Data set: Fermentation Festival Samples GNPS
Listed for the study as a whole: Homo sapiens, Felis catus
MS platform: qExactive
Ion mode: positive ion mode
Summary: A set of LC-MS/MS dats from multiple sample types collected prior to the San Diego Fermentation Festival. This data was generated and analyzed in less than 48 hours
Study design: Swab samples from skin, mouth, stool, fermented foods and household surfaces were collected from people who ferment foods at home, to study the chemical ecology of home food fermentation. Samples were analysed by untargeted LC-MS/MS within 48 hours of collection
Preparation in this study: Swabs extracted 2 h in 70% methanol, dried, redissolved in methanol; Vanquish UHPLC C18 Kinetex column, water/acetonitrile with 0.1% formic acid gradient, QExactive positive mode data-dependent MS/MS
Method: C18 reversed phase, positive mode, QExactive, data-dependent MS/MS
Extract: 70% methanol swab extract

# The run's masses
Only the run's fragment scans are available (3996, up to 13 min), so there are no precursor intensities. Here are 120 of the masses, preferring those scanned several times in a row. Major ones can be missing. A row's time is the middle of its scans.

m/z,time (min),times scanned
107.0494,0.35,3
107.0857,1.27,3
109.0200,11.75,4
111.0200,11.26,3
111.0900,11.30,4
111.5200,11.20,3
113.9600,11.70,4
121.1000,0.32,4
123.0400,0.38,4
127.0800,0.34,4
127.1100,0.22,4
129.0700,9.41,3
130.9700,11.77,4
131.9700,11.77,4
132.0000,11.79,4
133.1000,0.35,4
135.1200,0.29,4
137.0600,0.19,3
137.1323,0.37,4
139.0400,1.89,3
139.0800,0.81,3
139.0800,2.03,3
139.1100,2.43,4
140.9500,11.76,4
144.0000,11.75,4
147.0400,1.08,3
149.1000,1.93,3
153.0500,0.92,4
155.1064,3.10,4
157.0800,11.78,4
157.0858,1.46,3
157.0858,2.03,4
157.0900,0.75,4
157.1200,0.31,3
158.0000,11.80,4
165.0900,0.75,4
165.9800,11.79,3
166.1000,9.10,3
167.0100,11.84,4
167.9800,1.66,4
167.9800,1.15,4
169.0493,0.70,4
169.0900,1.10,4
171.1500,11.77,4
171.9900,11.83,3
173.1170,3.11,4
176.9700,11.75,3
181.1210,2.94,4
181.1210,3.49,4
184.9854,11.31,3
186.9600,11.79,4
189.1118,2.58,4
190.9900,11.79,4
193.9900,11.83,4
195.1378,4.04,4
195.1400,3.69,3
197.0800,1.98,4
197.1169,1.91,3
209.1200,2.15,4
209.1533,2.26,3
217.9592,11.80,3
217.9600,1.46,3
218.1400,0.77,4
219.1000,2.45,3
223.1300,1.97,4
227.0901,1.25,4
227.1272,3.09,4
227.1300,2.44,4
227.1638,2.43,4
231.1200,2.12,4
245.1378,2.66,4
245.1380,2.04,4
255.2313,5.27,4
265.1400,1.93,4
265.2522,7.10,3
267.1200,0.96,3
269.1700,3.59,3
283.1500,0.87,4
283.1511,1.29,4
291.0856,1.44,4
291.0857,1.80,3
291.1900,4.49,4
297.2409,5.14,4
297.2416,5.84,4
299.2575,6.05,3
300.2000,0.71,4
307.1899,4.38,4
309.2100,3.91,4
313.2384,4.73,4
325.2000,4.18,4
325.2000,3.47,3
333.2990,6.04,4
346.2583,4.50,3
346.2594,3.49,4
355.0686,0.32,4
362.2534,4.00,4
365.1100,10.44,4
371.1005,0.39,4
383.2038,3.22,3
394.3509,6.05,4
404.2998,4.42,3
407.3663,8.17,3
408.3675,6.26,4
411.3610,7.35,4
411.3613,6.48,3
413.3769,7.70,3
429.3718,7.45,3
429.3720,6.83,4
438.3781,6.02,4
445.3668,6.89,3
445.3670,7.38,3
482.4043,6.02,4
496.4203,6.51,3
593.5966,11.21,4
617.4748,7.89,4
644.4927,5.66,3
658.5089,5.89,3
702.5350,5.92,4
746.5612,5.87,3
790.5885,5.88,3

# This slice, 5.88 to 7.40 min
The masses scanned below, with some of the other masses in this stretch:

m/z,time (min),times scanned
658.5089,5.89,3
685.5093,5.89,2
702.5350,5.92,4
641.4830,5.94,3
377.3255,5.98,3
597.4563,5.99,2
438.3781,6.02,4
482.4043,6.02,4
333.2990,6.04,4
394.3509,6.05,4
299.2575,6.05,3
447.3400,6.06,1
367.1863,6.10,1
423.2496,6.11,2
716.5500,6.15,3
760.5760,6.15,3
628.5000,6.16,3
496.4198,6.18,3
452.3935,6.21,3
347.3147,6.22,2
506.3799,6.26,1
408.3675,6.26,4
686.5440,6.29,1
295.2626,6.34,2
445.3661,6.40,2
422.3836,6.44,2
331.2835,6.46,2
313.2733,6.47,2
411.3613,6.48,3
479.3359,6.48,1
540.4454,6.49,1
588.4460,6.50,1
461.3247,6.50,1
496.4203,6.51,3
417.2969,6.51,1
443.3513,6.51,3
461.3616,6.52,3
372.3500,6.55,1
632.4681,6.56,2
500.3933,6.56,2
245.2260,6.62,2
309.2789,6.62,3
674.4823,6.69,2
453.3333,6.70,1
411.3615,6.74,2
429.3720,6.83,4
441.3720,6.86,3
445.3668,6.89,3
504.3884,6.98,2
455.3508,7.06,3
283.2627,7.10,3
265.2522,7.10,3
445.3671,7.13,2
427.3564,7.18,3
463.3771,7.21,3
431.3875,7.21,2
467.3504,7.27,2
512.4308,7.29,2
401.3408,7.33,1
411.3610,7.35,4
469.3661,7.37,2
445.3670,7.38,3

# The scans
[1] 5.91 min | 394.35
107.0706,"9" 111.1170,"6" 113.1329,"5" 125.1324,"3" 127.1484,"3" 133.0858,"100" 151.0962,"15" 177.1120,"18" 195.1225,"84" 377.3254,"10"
Low-mass fragments fit 133.0858 C6H13O3+, 111.1170 C8H15+, 107.0706 C4H11O3+. Commonly read as 133.0858 (polyethylene glycol unit), though other structures fit. No formula scored well. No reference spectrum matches.

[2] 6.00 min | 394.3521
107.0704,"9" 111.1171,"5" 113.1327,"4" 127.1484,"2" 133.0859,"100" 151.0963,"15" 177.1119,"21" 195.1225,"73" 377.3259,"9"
Low-mass fragments fit 133.0859 C6H13O3+, 107.0704 C4H11O3+. Commonly read as 133.0859 (polyethylene glycol unit), though other structures fit. No formula scored well. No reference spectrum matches.

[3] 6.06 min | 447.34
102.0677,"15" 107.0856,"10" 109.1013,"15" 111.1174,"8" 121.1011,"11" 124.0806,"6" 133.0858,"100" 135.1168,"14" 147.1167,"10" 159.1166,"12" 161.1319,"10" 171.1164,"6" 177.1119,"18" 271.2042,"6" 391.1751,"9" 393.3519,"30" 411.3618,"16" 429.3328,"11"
Low-mass fragments fit 171.1164 C13H15+, 161.1319 C12H17+, 159.1166 C12H15+, 147.1167 C11H15+, 135.1168 C10H15+, 133.0858 C6H13O3+, 111.1174 C8H15+, 109.1013 C8H13+, 107.0856 C8H11+. Commonly read as 133.0858 (polyethylene glycol unit), though other structures fit. No formula scored well. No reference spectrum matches.

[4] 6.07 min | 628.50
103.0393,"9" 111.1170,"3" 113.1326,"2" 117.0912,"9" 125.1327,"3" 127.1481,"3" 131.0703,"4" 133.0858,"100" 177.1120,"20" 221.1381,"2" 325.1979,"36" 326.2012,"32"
Low-mass fragments fit 133.0858 C6H13O3+, 117.0912 C6H13O2+, 103.0393 C4H7O3+. Commonly read as 133.0858 (polyethylene glycol unit), though other structures fit. No formula scored well. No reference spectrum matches.

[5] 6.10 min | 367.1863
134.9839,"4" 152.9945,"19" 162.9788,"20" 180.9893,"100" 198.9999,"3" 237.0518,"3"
No formula scored well. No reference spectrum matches.

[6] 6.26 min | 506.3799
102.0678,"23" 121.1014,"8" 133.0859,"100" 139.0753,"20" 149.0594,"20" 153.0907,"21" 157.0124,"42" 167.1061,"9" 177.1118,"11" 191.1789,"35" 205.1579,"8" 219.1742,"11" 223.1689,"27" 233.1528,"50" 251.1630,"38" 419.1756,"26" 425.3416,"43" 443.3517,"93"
Low-mass fragments fit 133.0859 C6H13O3+. Commonly read as 133.0859 (polyethylene glycol unit), though other structures fit. No formula scored well. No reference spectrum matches.

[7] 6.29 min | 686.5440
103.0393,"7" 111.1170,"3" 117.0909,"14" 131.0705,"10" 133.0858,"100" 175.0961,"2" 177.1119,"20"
Low-mass fragments fit 133.0858 C6H13O3+, 131.0705 C6H11O3+, 117.0909 C6H13O2+, 103.0393 C4H7O3+. Commonly read as 133.0858 (polyethylene glycol unit), though other structures fit. No formula scored well. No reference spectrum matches.

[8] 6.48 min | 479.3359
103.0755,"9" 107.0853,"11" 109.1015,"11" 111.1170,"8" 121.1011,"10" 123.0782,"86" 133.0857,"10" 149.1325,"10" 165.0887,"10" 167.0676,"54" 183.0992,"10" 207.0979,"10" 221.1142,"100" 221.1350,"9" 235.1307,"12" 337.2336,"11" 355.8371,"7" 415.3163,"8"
Low-mass fragments fit 149.1325 C11H17+, 133.0857 C6H13O3+, 111.1170 C8H15+, 109.1015 C8H13+, 107.0853 C8H11+, 103.0755 C5H11O2+. No formula scored well. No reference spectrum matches.

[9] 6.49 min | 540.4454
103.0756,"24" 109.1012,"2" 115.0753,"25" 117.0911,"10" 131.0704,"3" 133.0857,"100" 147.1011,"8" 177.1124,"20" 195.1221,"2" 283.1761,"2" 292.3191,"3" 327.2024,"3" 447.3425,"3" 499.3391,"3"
Low-mass fragments fit 133.0857 C6H13O3+, 117.0911 C6H13O2+, 115.0753 C6H11O2+, 103.0756 C5H11O2+. Commonly read as 133.0857 (polyethylene glycol unit), though other structures fit. No formula scored well. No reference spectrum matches.

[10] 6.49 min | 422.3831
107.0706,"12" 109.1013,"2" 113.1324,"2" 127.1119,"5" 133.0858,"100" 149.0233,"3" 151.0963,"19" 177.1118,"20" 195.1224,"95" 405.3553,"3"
Low-mass fragments fit 133.0858 C6H13O3+, 107.0706 C4H11O3+. Commonly read as 133.0858 (polyethylene glycol unit), though other structures fit. No formula scored well. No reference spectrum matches.

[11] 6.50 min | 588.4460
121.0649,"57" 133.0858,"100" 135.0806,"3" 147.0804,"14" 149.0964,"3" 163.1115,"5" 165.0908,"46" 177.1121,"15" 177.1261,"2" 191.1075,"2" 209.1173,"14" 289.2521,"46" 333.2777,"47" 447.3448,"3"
Low-mass fragments fit 163.1115 C11H15O+, 133.0858 C6H13O3+, 121.0649 C8H9O+. Commonly read as 133.0858 (polyethylene glycol unit), though other structures fit. No formula scored well. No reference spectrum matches.

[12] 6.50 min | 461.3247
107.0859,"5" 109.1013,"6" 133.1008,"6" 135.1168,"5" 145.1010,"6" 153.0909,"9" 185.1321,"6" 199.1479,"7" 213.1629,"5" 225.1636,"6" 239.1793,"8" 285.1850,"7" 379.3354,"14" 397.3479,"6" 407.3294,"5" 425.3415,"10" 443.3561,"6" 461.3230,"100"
Low-mass fragments fit 145.1010 C11H13+, 135.1168 C10H15+, 133.1008 C10H13+, 109.1013 C8H13+, 107.0859 C8H11+. No formula scored well. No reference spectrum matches.

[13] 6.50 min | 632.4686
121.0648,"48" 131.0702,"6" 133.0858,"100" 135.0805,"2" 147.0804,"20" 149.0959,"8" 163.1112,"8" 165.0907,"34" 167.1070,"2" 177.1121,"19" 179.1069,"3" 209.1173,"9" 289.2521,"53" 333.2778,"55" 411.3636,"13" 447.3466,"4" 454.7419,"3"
Low-mass fragments fit 149.0959 C10H13O+, 133.0858 C6H13O3+, 131.0702 C6H11O3+, 121.0648 C8H9O+. Commonly read as 133.0858 (polyethylene glycol unit), though other structures fit. No formula scored well. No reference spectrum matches.

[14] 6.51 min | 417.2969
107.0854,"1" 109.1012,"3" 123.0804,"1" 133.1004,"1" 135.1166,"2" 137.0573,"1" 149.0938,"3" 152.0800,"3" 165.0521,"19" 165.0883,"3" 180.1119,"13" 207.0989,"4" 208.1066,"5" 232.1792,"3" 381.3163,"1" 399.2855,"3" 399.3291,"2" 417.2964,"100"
Low-mass fragments fit 135.1166 C10H15+, 133.1004 C10H13+, 123.0804 C8H11O+, 109.1012 C8H13+, 107.0854 C8H11+. No formula scored well. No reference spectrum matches.

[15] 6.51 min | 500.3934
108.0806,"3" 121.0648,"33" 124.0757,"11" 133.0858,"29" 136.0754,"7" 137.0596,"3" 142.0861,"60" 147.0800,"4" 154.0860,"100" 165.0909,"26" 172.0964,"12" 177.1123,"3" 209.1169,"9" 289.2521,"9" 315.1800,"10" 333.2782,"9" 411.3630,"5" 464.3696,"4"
Low-mass fragments fit 154.0860 C8H12NO2+, 142.0861 C7H12NO2+, 136.0754 C8H10NO+, 133.0858 C6H13O3+, 124.0757 C7H10NO+, 121.0648 C8H9O+. Commonly read as 133.0858 (polyethylene glycol unit), though other structures fit. No formula scored well. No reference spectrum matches.

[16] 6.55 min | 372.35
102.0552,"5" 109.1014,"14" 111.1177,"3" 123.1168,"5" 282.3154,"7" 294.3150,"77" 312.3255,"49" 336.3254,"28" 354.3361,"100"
Low-mass fragments fit 109.1014 C8H13+, 102.0552 C4H8NO2+. No formula scored well. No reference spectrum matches.

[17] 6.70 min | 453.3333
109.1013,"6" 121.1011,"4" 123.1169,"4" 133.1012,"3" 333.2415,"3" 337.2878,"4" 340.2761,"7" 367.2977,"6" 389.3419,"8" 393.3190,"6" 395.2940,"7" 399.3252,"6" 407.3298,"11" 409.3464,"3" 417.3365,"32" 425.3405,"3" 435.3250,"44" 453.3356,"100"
Low-mass fragments fit 133.1012 C10H13+, 123.1169 C9H15+, 109.1013 C8H13+. No formula scored well. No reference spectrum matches.

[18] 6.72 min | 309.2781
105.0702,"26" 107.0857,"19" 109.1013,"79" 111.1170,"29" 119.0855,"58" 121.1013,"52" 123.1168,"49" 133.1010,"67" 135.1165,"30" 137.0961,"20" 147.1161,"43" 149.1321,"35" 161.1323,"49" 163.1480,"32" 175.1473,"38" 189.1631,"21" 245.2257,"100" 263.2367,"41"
C20H36O2, [M+H]+: FA 18:2 ethyl ester or an isomer (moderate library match).
Assigned peaks:
- 105.0702 = C8H9+
- 107.0857 = C8H11+
- 109.1013 = C8H13+
- 111.1170 = C8H15+
- 119.0855 = C9H11+
- 123.1168 = C9H15+
- 133.1010 = C10H13+
- 135.1165 = C10H15+
- 137.0961 = C9H13O+
- 147.1161 = C11H15+
- 149.1321 = C11H17+
- 161.1323 = C12H17+
- 163.1480 = C12H19+
- 245.2257 = C18H29+
- 263.2367 = C18H31O+

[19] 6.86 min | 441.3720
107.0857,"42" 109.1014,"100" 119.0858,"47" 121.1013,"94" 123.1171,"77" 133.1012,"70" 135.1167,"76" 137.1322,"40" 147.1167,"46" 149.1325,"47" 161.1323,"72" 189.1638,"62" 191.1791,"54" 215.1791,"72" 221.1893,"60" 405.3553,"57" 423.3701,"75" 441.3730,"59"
Formula C30H52O4, ion [M+H-2H2O]+. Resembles Protopanaxatriol (CC(C)=CCCC(C)(O)C1CCC2(C)C1C(O)CC1C3(C)CCC(O)C(C)(C)C3C(O)CC12C) but not peak for peak; possibly an isomer.
Assigned peaks:
- 107.0857 = C8H11+
- 109.1014 = C8H13+
- 119.0858 = C9H11+
- 123.1171 = C9H15+
- 133.1012 = C10H13+
- 135.1167 = C10H15+
- 137.1322 = C10H17+
- 147.1167 = C11H15+
- 149.1325 = C11H17+
- 161.1323 = C12H17+
- 189.1638 = C14H21+
- 191.1791 = C14H23+
- 215.1791 = C16H23+
- 441.3730 = C30H49O2+ (precursor)

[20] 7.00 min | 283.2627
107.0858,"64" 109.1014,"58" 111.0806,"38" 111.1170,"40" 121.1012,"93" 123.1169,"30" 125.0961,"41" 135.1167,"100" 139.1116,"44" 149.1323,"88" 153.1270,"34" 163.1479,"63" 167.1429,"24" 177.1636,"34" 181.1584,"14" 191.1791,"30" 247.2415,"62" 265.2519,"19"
Level 3: C18H34O2 | [M+H]+ | FA 18:1 or isomer. Double-bond position and branching are not determined.
Assigned peaks:
- 107.0858 = C8H11+
- 109.1014 = C8H13+
- 111.0806 = C7H11O+
- 111.1170 = C8H15+
- 123.1169 = C9H15+
- 125.0961 = C8H13O+
- 135.1167 = C10H15+
- 139.1116 = C9H15O+
- 149.1323 = C11H17+
- 153.1270 = C10H17O+
- 167.1429 = C11H19O+
- 181.1584 = C12H21O+
- 247.2415 = C18H31+
- 265.2519 = C18H33O+

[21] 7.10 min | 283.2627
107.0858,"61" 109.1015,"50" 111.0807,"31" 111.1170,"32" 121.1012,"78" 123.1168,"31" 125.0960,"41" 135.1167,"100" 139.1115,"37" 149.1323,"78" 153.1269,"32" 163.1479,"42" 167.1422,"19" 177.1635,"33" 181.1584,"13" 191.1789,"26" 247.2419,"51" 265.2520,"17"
C18H34O2, [M+H]+: FA 18:1 or an isomer (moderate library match).
Assigned peaks:
- 107.0858 = C8H11+
- 109.1015 = C8H13+
- 111.0807 = C7H11O+
- 111.1170 = C8H15+
- 123.1168 = C9H15+
- 125.0960 = C8H13O+
- 135.1167 = C10H15+
- 139.1115 = C9H15O+
- 149.1323 = C11H17+
- 153.1269 = C10H17O+
- 167.1422 = C11H19O+
- 181.1584 = C12H21O+
- 247.2419 = C18H31+
- 265.2520 = C18H33O+

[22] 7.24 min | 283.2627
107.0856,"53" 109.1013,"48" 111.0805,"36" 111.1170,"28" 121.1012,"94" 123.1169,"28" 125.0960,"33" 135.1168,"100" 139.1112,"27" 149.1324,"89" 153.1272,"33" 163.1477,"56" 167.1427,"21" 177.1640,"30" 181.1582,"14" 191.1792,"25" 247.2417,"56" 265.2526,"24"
[M+H]+ of C18H34O2. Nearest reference: FA 18:1; the fit is partial. Double-bond position and branching are not determined.
Assigned peaks:
- 107.0856 = C8H11+
- 109.1013 = C8H13+
- 111.0805 = C7H11O+
- 111.1170 = C8H15+
- 123.1169 = C9H15+
- 125.0960 = C8H13O+
- 135.1168 = C10H15+
- 139.1112 = C9H15O+
- 149.1324 = C11H17+
- 153.1272 = C10H17O+
- 167.1427 = C11H19O+
- 181.1582 = C12H21O+
- 247.2417 = C18H31+
- 265.2526 = C18H33O+

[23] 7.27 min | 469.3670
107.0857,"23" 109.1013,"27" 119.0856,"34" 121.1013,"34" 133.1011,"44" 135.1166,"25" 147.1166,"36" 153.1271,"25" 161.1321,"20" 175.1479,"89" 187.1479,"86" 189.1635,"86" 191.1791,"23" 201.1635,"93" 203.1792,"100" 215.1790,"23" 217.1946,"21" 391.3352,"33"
C31H48O3, [M+H]+: methyl betulonate or an isomer (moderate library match). C=C(C)C1CCC2(C(=O)OC)CCC3(C)C(CCC4C5(C)CCC(=O)C(C)(C)C5CCC43C)C12.
Assigned peaks:
- 107.0857 = C8H11+
- 109.1013 = C8H13+
- 119.0856 = C9H11+
- 133.1011 = C10H13+
- 135.1166 = C10H15+
- 147.1166 = C11H15+
- 161.1321 = C12H17+
- 175.1479 = C13H19+
- 187.1479 = C14H19+
- 189.1635 = C14H21+
- 191.1791 = C14H23+
- 201.1635 = C15H21+
- 203.1792 = C15H23+
- 215.1790 = C16H23+
- 391.3352 = C29H43+

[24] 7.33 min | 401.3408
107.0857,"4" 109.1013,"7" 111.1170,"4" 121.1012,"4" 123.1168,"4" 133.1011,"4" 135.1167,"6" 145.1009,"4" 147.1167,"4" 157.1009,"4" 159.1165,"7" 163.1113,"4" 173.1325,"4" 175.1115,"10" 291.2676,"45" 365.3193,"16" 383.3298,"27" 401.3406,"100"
Formula C27H44O2 ([M+H]+), rings plus double bonds: 6. No structure assigned.
Assigned peaks:
- 107.0857 = C8H11+
- 109.1013 = C8H13+
- 111.1170 = C8H15+
- 123.1168 = C9H15+
- 133.1011 = C10H13+
- 135.1167 = C10H15+
- 145.1009 = C11H13+
- 147.1167 = C11H15+
- 157.1009 = C12H13+
- 159.1165 = C12H15+
- 163.1113 = C11H15O+
- 173.1325 = C13H17+
- 175.1115 = C12H15O+
- 291.2676 = C20H35O+
- 365.3193 = C27H41+
- 383.3298 = C27H43O+
- 401.3406 = C27H45O2+ (precursor)

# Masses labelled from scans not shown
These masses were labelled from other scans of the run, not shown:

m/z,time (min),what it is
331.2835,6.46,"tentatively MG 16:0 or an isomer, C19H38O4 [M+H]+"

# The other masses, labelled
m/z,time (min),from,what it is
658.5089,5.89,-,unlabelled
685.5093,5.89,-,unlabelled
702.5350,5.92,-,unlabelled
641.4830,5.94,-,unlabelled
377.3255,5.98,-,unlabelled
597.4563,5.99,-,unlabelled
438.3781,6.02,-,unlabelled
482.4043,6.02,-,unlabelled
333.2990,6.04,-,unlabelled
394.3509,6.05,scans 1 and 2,unlabelled
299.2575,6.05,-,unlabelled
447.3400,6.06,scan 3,unlabelled
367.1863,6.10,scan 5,unlabelled
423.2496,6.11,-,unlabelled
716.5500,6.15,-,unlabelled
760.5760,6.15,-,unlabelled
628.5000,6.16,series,"likely a PEG-type polymer or detergent, one of a series 44.026 Da apart in neutral mass"
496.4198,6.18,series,"likely a PEG-type polymer or detergent, one of a series 44.026 Da apart in neutral mass"
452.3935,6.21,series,"likely a PEG-type polymer or detergent, one of a series 44.026 Da apart in neutral mass"
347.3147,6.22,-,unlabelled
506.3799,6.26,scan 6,unlabelled
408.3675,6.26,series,"likely a PEG-type polymer or detergent, one of a series 44.026 Da apart in neutral mass"
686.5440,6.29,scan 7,unlabelled
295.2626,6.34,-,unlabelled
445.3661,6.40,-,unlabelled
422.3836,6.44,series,"likely a PEG-type polymer or detergent, one of a series 44.026 Da apart in neutral mass"
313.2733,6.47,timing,probably [M+H-H2O]+ of the molecule that gives 331.2835 (tentatively MG 16:0 or an isomer)
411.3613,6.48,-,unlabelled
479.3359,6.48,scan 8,unlabelled
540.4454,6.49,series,"likely a PEG-type polymer or detergent, one of a series 44.026 Da apart in neutral mass"
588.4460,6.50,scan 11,unlabelled
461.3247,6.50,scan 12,unlabelled
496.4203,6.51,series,"likely a PEG-type polymer or detergent, one of a series 44.026 Da apart in neutral mass"
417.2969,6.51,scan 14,unlabelled
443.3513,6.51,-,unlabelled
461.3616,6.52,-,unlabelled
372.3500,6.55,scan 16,unlabelled
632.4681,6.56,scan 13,unlabelled
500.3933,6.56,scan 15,unlabelled
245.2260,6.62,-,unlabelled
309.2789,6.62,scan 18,"tentatively FA 18:2 ethyl ester or an isomer, C20H36O2 [M+H]+"
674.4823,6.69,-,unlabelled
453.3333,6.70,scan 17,unlabelled
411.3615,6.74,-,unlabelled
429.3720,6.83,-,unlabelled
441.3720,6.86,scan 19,"tentatively Protopanaxatriol or an isomer, C30H52O4 [M+H-2H2O]+"
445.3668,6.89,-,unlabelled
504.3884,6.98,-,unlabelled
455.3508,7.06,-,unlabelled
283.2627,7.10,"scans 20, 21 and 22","tentatively FA 18:1 or an isomer, C18H34O2 [M+H]+"
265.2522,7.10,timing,probably [M+H-H2O]+ of the molecule that gives 283.2627 (tentatively FA 18:1 or an isomer)
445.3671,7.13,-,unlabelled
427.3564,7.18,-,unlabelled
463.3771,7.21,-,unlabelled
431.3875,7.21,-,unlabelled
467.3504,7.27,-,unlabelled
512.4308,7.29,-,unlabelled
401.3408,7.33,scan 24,probably C27H44O2 [M+H]+
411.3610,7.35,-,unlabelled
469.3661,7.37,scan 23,"tentatively methyl betulonate or an isomer, C31H48O3 [M+H]+"
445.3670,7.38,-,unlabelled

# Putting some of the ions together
- At 6.46 min, 2 masses probably come from one molecule, tentatively MG 16:0 or an isomer (C19H38O4): 331.2835 [M+H]+ and 313.2733 [M+H-H2O]+.
- At 7.10 min, 2 masses probably come from one molecule, tentatively FA 18:1 or an isomer (C18H34O2): 283.2627 [M+H]+ and 265.2522 [M+H-H2O]+.